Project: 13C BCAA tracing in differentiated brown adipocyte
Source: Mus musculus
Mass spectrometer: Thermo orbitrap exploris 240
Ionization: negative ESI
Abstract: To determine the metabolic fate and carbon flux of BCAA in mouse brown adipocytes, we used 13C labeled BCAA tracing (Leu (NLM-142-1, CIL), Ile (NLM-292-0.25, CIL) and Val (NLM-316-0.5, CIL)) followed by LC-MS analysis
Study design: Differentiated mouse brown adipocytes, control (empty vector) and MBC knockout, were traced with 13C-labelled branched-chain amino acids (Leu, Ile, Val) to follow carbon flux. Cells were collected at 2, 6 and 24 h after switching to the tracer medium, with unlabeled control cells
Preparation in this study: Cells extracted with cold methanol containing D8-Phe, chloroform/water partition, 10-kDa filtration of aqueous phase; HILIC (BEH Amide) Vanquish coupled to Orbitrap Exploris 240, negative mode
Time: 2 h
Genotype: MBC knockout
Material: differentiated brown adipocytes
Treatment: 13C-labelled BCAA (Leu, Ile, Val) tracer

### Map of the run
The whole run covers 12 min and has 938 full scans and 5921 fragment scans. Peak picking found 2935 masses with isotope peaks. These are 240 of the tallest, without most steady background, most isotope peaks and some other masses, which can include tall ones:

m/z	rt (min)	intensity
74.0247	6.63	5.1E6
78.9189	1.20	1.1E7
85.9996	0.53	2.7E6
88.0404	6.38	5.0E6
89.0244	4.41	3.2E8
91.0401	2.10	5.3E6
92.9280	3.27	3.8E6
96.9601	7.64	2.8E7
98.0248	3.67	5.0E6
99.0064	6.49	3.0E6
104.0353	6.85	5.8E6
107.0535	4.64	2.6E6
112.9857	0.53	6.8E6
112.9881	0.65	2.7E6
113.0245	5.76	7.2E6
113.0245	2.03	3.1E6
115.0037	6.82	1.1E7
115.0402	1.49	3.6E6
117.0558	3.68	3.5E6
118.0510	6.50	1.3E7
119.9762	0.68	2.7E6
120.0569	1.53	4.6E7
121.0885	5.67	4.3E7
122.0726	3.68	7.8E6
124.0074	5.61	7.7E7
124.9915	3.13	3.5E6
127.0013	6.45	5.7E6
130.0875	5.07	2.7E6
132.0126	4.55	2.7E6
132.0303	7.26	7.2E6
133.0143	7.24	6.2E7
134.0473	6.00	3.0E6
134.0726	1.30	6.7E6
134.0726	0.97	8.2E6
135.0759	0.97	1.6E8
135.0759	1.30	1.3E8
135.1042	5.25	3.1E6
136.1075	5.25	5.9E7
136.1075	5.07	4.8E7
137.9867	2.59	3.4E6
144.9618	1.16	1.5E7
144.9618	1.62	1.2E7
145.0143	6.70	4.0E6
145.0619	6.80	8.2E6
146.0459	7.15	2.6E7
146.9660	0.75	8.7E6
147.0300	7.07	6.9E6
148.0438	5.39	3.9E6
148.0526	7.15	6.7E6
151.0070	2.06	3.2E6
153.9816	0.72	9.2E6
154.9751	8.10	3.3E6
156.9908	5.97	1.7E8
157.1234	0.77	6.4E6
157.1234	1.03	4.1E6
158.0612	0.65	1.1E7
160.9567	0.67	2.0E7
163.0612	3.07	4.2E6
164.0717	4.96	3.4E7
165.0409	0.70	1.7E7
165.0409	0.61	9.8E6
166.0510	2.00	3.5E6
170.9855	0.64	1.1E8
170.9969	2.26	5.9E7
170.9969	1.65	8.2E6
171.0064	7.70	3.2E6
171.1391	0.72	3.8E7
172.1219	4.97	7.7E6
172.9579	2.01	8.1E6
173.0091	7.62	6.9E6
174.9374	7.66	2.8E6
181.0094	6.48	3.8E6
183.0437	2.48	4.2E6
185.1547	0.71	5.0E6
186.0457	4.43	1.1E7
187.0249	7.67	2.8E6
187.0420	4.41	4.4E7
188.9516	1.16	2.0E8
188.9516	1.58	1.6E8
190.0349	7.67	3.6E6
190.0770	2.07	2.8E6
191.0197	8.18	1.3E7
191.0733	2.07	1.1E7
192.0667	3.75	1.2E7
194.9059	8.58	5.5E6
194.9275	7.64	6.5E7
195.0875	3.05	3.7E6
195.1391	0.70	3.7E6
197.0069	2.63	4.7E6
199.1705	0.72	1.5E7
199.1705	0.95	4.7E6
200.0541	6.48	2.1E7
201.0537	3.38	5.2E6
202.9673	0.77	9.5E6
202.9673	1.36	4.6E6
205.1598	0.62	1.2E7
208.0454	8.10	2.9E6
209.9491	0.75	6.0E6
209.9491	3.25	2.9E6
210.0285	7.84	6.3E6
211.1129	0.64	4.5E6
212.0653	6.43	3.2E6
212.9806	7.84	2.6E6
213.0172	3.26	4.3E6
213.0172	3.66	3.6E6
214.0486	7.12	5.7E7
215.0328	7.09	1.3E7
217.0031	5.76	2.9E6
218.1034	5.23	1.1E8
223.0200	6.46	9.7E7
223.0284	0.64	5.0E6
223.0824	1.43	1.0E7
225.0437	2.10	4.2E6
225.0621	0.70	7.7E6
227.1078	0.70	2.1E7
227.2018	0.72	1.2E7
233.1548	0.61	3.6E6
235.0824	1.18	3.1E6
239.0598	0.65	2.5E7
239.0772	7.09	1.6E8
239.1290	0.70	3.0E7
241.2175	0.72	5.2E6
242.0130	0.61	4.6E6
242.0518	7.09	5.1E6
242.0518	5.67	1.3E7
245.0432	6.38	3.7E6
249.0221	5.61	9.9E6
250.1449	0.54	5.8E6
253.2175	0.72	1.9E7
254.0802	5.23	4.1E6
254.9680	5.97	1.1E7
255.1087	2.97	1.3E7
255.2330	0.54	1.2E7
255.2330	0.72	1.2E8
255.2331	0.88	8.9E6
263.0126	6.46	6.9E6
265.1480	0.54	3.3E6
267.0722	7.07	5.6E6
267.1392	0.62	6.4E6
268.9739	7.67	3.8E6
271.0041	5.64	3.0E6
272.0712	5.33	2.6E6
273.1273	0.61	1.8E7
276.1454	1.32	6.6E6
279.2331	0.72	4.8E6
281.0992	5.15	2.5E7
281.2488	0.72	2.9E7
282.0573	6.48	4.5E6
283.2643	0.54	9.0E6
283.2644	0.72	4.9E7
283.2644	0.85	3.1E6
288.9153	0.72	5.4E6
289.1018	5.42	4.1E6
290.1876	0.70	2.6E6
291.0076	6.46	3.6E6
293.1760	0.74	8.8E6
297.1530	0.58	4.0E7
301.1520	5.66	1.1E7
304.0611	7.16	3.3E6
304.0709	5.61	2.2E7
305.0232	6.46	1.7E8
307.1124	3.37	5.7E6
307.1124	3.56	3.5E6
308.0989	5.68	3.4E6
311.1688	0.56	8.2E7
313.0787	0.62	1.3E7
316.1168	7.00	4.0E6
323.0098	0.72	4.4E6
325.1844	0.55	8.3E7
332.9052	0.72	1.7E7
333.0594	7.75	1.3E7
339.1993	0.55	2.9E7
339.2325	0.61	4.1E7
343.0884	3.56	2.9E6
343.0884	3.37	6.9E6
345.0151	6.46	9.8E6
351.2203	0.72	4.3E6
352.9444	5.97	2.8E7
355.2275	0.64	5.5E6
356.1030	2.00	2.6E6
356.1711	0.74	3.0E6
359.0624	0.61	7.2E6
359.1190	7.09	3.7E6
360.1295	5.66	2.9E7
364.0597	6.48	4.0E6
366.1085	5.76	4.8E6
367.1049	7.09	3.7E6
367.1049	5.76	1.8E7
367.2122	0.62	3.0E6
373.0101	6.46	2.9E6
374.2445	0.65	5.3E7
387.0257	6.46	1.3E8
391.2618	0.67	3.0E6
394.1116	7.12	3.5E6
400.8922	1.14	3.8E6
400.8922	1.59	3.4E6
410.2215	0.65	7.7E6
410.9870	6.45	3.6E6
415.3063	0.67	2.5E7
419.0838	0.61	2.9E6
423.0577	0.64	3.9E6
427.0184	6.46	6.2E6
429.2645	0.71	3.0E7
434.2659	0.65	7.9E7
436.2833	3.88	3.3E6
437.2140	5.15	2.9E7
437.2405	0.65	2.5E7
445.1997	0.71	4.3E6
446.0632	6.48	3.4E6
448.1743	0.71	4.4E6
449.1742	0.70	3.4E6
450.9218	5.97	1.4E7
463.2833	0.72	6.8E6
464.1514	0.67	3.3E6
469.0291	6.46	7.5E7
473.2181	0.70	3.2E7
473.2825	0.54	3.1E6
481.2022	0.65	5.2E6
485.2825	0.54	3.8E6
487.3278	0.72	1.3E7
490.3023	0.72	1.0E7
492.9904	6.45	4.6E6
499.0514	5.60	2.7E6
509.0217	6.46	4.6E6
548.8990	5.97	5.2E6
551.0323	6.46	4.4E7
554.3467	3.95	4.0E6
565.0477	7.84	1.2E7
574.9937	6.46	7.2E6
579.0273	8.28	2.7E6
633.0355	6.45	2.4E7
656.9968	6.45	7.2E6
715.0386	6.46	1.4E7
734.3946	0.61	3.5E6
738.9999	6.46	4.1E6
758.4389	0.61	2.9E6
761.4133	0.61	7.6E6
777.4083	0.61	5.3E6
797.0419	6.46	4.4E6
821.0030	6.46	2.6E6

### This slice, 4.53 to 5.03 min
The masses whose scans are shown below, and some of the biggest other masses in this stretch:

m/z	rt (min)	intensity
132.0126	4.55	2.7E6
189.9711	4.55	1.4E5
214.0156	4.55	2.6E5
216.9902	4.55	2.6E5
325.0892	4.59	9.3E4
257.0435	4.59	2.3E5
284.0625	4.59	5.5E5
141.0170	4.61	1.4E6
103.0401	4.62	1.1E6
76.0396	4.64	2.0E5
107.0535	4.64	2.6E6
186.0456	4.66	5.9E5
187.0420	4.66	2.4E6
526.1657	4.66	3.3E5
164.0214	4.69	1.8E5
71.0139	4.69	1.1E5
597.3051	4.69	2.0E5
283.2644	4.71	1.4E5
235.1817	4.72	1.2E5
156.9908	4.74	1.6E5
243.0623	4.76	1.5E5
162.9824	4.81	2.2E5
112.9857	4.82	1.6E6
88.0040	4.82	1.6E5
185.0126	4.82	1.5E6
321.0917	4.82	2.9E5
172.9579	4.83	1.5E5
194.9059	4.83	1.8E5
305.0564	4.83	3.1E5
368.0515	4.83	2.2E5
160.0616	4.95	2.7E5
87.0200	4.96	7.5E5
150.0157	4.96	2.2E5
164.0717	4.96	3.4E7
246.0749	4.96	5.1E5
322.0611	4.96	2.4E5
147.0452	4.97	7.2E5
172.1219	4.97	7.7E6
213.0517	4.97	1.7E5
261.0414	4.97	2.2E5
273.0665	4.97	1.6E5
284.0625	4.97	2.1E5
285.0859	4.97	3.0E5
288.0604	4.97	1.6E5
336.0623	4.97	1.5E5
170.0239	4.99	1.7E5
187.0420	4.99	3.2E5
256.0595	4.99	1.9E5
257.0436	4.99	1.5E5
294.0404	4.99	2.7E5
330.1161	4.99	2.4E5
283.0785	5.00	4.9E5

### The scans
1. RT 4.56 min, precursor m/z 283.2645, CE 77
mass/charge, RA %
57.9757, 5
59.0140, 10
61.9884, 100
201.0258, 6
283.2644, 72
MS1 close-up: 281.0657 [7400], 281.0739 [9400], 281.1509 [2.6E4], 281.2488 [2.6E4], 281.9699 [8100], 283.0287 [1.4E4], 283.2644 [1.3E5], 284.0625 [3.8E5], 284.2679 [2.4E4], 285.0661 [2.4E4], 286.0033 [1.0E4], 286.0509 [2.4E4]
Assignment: Best ion formula, uncertain: C18H35O2-. Much of the strong signal is not assigned to this ion.

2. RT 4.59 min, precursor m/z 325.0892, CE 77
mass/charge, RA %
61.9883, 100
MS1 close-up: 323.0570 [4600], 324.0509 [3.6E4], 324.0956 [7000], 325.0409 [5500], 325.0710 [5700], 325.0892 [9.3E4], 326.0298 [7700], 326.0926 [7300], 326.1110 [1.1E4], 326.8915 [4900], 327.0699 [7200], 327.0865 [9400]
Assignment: Tentative formulas, best first: C10H17N2O10- 0.37.

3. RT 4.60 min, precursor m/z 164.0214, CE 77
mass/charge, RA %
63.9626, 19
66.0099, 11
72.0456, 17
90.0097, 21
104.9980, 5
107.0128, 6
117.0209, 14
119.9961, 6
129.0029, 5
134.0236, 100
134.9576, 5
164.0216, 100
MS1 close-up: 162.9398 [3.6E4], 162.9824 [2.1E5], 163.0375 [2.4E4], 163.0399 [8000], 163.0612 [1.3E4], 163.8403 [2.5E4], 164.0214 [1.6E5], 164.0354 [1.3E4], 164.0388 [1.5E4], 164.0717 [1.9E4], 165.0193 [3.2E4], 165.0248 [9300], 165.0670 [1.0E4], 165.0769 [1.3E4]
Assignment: The ion is C5H2N5O2-.

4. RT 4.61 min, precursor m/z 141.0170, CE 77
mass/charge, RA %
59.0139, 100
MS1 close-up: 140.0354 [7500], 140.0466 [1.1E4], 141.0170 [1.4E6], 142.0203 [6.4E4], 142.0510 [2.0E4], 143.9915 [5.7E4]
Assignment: C4H6NaO4-; most likely C4H8O4 as [M+Na-2H]-. No structure assigned. Another ion of the same compound would help confirm this.
Peaks: 59.0139 C2H3O2-

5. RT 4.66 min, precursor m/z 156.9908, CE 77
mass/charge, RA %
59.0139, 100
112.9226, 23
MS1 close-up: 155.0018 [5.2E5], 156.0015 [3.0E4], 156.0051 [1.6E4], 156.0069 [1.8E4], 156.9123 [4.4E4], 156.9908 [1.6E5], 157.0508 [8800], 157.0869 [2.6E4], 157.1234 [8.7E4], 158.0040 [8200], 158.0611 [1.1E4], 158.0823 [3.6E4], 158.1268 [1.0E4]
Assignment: Neutral losses: H3PO4 to 59.0139. By mass alone: 59.0139 C2H3O2-. The spectrum may be mixed.

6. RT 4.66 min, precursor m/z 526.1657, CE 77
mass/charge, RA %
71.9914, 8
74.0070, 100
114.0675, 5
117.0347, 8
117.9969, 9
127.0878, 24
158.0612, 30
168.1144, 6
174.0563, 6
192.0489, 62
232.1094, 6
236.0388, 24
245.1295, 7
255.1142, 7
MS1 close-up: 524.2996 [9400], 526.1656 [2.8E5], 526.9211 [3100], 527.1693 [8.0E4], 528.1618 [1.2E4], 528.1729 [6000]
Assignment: C26H28N3O7S-; most likely C26H29N3O7S as [M-H]-. No structure assigned.
Peaks: 71.9914 C2H2NS-; 74.0070 C2H4NS-; 114.0675 C4H8N3O-; 117.0347 C8H5O-; 117.9969 C3H4NO2S-; 127.0878 C6H11N2O-; 158.0612 C10H8NO-; 168.1144 C8H14N3O-; 174.0563 C10H8NO2-; 192.0489 C10H10NOS-; 232.1094 C12H14N3O2-; 236.0388 C11H10NO3S-; 245.1295 C14H17N2O2-; 255.1142 C15H15N2O2-

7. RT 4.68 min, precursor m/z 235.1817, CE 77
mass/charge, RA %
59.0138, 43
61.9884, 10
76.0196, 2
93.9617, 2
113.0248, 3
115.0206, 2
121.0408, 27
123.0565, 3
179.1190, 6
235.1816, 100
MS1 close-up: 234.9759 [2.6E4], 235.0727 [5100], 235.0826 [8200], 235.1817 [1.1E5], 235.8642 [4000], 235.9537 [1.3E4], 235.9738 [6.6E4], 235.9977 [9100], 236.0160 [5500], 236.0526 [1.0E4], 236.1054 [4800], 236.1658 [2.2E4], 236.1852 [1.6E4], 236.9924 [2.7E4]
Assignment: Neutral losses: C4H8 to 179.1190. By mass alone: 123.0565 C6H7N2O-.

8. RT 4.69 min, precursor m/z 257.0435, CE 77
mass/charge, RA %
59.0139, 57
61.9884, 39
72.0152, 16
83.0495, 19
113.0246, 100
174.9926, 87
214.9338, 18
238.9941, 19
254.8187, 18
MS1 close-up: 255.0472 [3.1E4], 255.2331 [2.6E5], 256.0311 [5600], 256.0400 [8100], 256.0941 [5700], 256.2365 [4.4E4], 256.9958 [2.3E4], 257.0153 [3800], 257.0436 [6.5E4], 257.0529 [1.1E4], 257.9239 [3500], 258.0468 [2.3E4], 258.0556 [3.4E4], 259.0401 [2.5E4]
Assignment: By mass alone: 113.0246 C5H5O3-, 59.0139 C2H3O2-. Commonly read as 113.0246 (hexuronic acid or hexose fragment), though other structures fit.

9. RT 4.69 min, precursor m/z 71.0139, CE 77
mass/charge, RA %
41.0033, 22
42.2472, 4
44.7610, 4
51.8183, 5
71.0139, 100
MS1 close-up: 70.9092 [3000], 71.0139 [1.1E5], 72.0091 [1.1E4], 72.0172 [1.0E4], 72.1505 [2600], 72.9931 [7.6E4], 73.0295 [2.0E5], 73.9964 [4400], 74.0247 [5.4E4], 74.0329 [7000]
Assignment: The ion is C3H3O2-. This scan alone may not settle the call.
Candidates for C3H4O2 [M-H]-, with the chance of each: Acrylic acid, C=CC(=O)O, p=0.10; not listed, p=0.90
Peaks: 41.0033 C2HO-; 71.0139 C3H3O2- precursor

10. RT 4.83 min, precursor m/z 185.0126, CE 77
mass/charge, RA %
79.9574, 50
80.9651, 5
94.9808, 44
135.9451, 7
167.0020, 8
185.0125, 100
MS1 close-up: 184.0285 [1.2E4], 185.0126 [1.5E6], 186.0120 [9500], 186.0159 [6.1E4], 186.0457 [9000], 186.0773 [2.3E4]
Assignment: C4H9O6S-; most likely C4H10O6S as [M-H]-. No structure assigned.
Candidates for C4H10O6S [M-H]-, with the chance of each: O=S(=O)(O)CC(O)C(O)CO (in silico), p=0.16; 2,3-dihydroxypropoxymethanesulfonic acid, O=S(=O)(O)COCC(O)CO, p=0.06; O=S(=O)(O)C(CO)C(O)CO (in silico), p=0.04; not listed, p=0.74
Peaks: 80.9651 HO3S-; 94.9808 CH3O3S-; 167.0020 C4H7O5S-; 185.0125 C4H9O6S- precursor

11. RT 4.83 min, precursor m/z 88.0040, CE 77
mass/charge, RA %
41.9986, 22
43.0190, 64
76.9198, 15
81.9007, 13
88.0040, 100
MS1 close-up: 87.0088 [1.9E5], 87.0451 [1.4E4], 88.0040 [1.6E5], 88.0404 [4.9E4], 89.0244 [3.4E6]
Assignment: The ion is C2H2NO3-.

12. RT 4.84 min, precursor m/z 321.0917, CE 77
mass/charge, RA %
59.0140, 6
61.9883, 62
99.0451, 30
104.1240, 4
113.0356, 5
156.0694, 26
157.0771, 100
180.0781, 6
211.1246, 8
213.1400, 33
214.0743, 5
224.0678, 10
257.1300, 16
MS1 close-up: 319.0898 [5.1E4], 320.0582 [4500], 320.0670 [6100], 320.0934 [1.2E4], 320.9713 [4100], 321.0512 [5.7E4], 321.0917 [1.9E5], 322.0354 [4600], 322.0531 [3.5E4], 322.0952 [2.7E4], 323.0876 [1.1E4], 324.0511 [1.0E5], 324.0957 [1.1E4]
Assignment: Best ion formula, uncertain: C15H17N2O4S-.
Peaks: 59.0140 C2H3O2-; 99.0451 C5H7O2-; 113.0356 C4H5N2O2-; 156.0694 C10H8N2-•; 157.0771 C10H9N2-; 211.1246 C14H15N2-; 213.1400 C14H17N2-; 257.1300 C15H17N2O2-

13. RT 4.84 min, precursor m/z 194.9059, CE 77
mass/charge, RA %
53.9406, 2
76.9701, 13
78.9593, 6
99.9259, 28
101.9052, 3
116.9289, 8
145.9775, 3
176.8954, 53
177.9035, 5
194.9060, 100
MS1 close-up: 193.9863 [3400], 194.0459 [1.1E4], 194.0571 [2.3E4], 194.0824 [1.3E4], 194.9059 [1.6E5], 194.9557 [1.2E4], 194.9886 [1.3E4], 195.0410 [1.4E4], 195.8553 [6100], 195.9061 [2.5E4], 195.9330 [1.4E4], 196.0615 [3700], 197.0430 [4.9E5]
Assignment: Likely inorganic or metal-containing ion.

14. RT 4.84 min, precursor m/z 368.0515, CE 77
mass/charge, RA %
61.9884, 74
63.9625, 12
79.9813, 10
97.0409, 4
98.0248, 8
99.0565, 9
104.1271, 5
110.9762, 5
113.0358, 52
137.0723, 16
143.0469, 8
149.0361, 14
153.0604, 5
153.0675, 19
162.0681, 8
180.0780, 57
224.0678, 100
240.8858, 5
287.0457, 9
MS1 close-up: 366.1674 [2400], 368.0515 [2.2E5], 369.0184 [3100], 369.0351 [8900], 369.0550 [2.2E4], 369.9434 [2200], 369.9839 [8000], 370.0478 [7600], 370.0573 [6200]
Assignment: Tentative formulas, best first: C15H12F2N3O4S- 0.79. Assuming C15H12F2N3O4S-: fragments: 224.0678 C9H10N3O4-, 180.0780 C8H10N3O2-, 113.0358 C4H5N2O2-, 110.9762 CH3O4S-, 99.0565 C4H7N2O-, 98.0248 C4H4NO2-.

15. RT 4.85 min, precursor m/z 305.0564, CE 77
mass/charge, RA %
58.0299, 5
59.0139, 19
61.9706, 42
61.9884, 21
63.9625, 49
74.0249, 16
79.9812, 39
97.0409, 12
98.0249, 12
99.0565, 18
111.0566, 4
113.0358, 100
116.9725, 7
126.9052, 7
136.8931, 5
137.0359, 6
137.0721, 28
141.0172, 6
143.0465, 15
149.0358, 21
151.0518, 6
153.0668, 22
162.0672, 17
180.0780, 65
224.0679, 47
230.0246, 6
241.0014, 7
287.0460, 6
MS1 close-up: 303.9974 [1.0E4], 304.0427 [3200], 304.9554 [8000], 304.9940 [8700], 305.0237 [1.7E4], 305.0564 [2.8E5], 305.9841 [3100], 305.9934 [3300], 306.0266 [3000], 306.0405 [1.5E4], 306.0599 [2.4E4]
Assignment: Best ion formula, uncertain: C9H13N4O6S-.
Peaks: 58.0299 C2H4NO-; 59.0139 C2H3O2-; 74.0249 C2H4NO2-; 97.0409 C4H5N2O-; 98.0249 C4H4NO2-; 99.0565 C4H7N2O-; 111.0566 C5H7N2O-; 113.0358 C4H5N2O2-; 137.0359 C6H5N2O2-; 137.0721 C7H9N2O-; 143.0465 C5H7N2O3-; 149.0358 C7H5N2O2-; 151.0518 C7H7N2O2-; 153.0668 C7H9N2O2-; 162.0672 C8H8N3O-; 180.0780 C8H10N3O2-; 224.0679 C9H10N3O4-; 230.0246 C7H8N3O4S-; 287.0460 C9H11N4O5S-

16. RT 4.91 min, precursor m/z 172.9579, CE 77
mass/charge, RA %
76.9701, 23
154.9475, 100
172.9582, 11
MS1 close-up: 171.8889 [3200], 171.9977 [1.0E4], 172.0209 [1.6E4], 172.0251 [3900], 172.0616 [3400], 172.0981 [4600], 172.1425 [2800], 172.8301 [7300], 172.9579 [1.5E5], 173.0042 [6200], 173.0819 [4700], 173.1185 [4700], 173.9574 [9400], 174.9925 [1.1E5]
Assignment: Likely inorganic or metal-containing ion.

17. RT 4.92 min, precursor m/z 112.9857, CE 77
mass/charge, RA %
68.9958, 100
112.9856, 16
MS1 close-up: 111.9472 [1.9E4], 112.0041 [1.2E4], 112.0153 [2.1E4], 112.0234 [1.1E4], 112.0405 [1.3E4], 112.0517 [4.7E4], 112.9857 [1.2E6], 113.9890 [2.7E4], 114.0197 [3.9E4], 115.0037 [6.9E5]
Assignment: [M-H]- of C2HF3O2, probably Trifluoroacetic acid, O=C(O)C(F)(F)F. Likely class: Carboxylic acids and derivatives.
Candidates for C2HF3O2 [M-H]-, with the chance of each: Trifluoroacetic acid, O=C(O)C(F)(F)F, p=0.82; not listed, p=0.18
Peaks: 68.9958 CF3-; 112.9856 C2F3O2- precursor

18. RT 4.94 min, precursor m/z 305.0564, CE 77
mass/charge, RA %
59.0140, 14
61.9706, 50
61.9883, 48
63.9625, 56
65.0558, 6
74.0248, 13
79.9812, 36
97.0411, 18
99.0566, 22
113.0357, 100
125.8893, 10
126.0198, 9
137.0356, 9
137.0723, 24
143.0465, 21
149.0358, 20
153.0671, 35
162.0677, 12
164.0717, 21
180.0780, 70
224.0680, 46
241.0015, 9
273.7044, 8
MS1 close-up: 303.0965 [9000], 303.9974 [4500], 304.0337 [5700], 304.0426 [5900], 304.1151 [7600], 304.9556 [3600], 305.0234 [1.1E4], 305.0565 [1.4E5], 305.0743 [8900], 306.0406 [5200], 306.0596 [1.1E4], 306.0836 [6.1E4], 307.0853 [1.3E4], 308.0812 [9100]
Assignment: Best ion formula, uncertain: C9H13N4O6S-.
Peaks: 59.0140 C2H3O2-; 74.0248 C2H4NO2-; 97.0411 C4H5N2O-; 99.0566 C4H7N2O-; 113.0357 C4H5N2O2-; 126.0198 C5H4NO3-; 137.0356 C6H5N2O2-; 137.0723 C7H9N2O-; 143.0465 C5H7N2O3-; 149.0358 C7H5N2O2-; 153.0671 C7H9N2O2-; 162.0677 C8H8N3O-; 180.0780 C8H10N3O2-; 224.0680 C9H10N3O4-

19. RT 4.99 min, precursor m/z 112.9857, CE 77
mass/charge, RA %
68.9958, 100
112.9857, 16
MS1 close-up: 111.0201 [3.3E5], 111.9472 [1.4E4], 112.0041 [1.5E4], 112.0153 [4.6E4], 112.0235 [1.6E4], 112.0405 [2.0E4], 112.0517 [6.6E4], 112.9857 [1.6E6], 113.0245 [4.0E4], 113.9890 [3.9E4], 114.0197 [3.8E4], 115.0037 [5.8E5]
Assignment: [M-H]- of C2HF3O2, probably Trifluoroacetic acid, O=C(O)C(F)(F)F.
Candidates for C2HF3O2 [M-H]-, with the chance of each: Trifluoroacetic acid, O=C(O)C(F)(F)F, p=0.82; not listed, p=0.18
Peaks: 68.9958 CF3-; 112.9857 C2F3O2- precursor

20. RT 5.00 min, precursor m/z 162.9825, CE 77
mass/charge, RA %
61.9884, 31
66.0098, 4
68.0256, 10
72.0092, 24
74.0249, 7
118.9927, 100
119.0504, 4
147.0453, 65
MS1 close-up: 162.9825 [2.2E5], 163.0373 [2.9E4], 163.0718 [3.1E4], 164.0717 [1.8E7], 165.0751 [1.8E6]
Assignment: Best ion formula, uncertain: C3F5O2-. Much of the strong signal is not assigned to this ion.

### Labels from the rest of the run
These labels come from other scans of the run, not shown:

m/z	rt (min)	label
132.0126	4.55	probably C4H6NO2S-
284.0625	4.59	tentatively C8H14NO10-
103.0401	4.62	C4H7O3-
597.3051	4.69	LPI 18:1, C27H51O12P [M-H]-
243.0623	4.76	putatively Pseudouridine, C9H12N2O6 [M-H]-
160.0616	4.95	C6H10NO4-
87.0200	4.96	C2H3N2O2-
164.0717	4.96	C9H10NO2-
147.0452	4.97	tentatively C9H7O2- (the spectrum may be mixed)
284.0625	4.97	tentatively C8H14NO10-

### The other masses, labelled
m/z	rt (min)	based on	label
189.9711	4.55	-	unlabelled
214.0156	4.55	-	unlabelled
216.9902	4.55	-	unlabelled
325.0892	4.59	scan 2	unlabelled
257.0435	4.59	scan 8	unlabelled
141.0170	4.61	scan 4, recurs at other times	probably C4H8O4 [M+Na-2H]- (perhaps background, or a peak's tail)
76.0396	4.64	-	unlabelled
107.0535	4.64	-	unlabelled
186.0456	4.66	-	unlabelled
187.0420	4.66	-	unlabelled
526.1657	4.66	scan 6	probably C26H29N3O7S [M-H]-
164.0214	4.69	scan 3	probably C5H2N5O2-
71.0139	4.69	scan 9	probably C3H3O2-
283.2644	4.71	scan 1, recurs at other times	tentatively C18H35O2- (the spectrum may be mixed) (perhaps background, or a peak's tail)
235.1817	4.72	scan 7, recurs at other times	unlabelled (perhaps background, or a peak's tail)
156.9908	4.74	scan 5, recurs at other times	unlabelled (perhaps background, or a peak's tail)
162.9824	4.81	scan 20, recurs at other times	tentatively C3F5O2- (the spectrum may be mixed) (perhaps background, or a peak's tail)
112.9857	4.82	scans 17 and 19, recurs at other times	likely Trifluoroacetic acid, C2HF3O2 [M-H]-, usually a lab contaminant (perhaps background, or a peak's tail)
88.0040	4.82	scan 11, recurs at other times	probably C2H2NO3- (perhaps background, or a peak's tail)
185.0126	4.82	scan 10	probably C4H10O6S [M-H]-
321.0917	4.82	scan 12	tentatively C15H17N2O4S-
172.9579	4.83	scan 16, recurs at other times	probably an inorganic or metal-containing ion (perhaps background, or a peak's tail)
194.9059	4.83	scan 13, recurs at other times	probably an inorganic or metal-containing ion (perhaps background, or a peak's tail)
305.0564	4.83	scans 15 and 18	tentatively C9H13N4O6S-
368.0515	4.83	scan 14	unlabelled
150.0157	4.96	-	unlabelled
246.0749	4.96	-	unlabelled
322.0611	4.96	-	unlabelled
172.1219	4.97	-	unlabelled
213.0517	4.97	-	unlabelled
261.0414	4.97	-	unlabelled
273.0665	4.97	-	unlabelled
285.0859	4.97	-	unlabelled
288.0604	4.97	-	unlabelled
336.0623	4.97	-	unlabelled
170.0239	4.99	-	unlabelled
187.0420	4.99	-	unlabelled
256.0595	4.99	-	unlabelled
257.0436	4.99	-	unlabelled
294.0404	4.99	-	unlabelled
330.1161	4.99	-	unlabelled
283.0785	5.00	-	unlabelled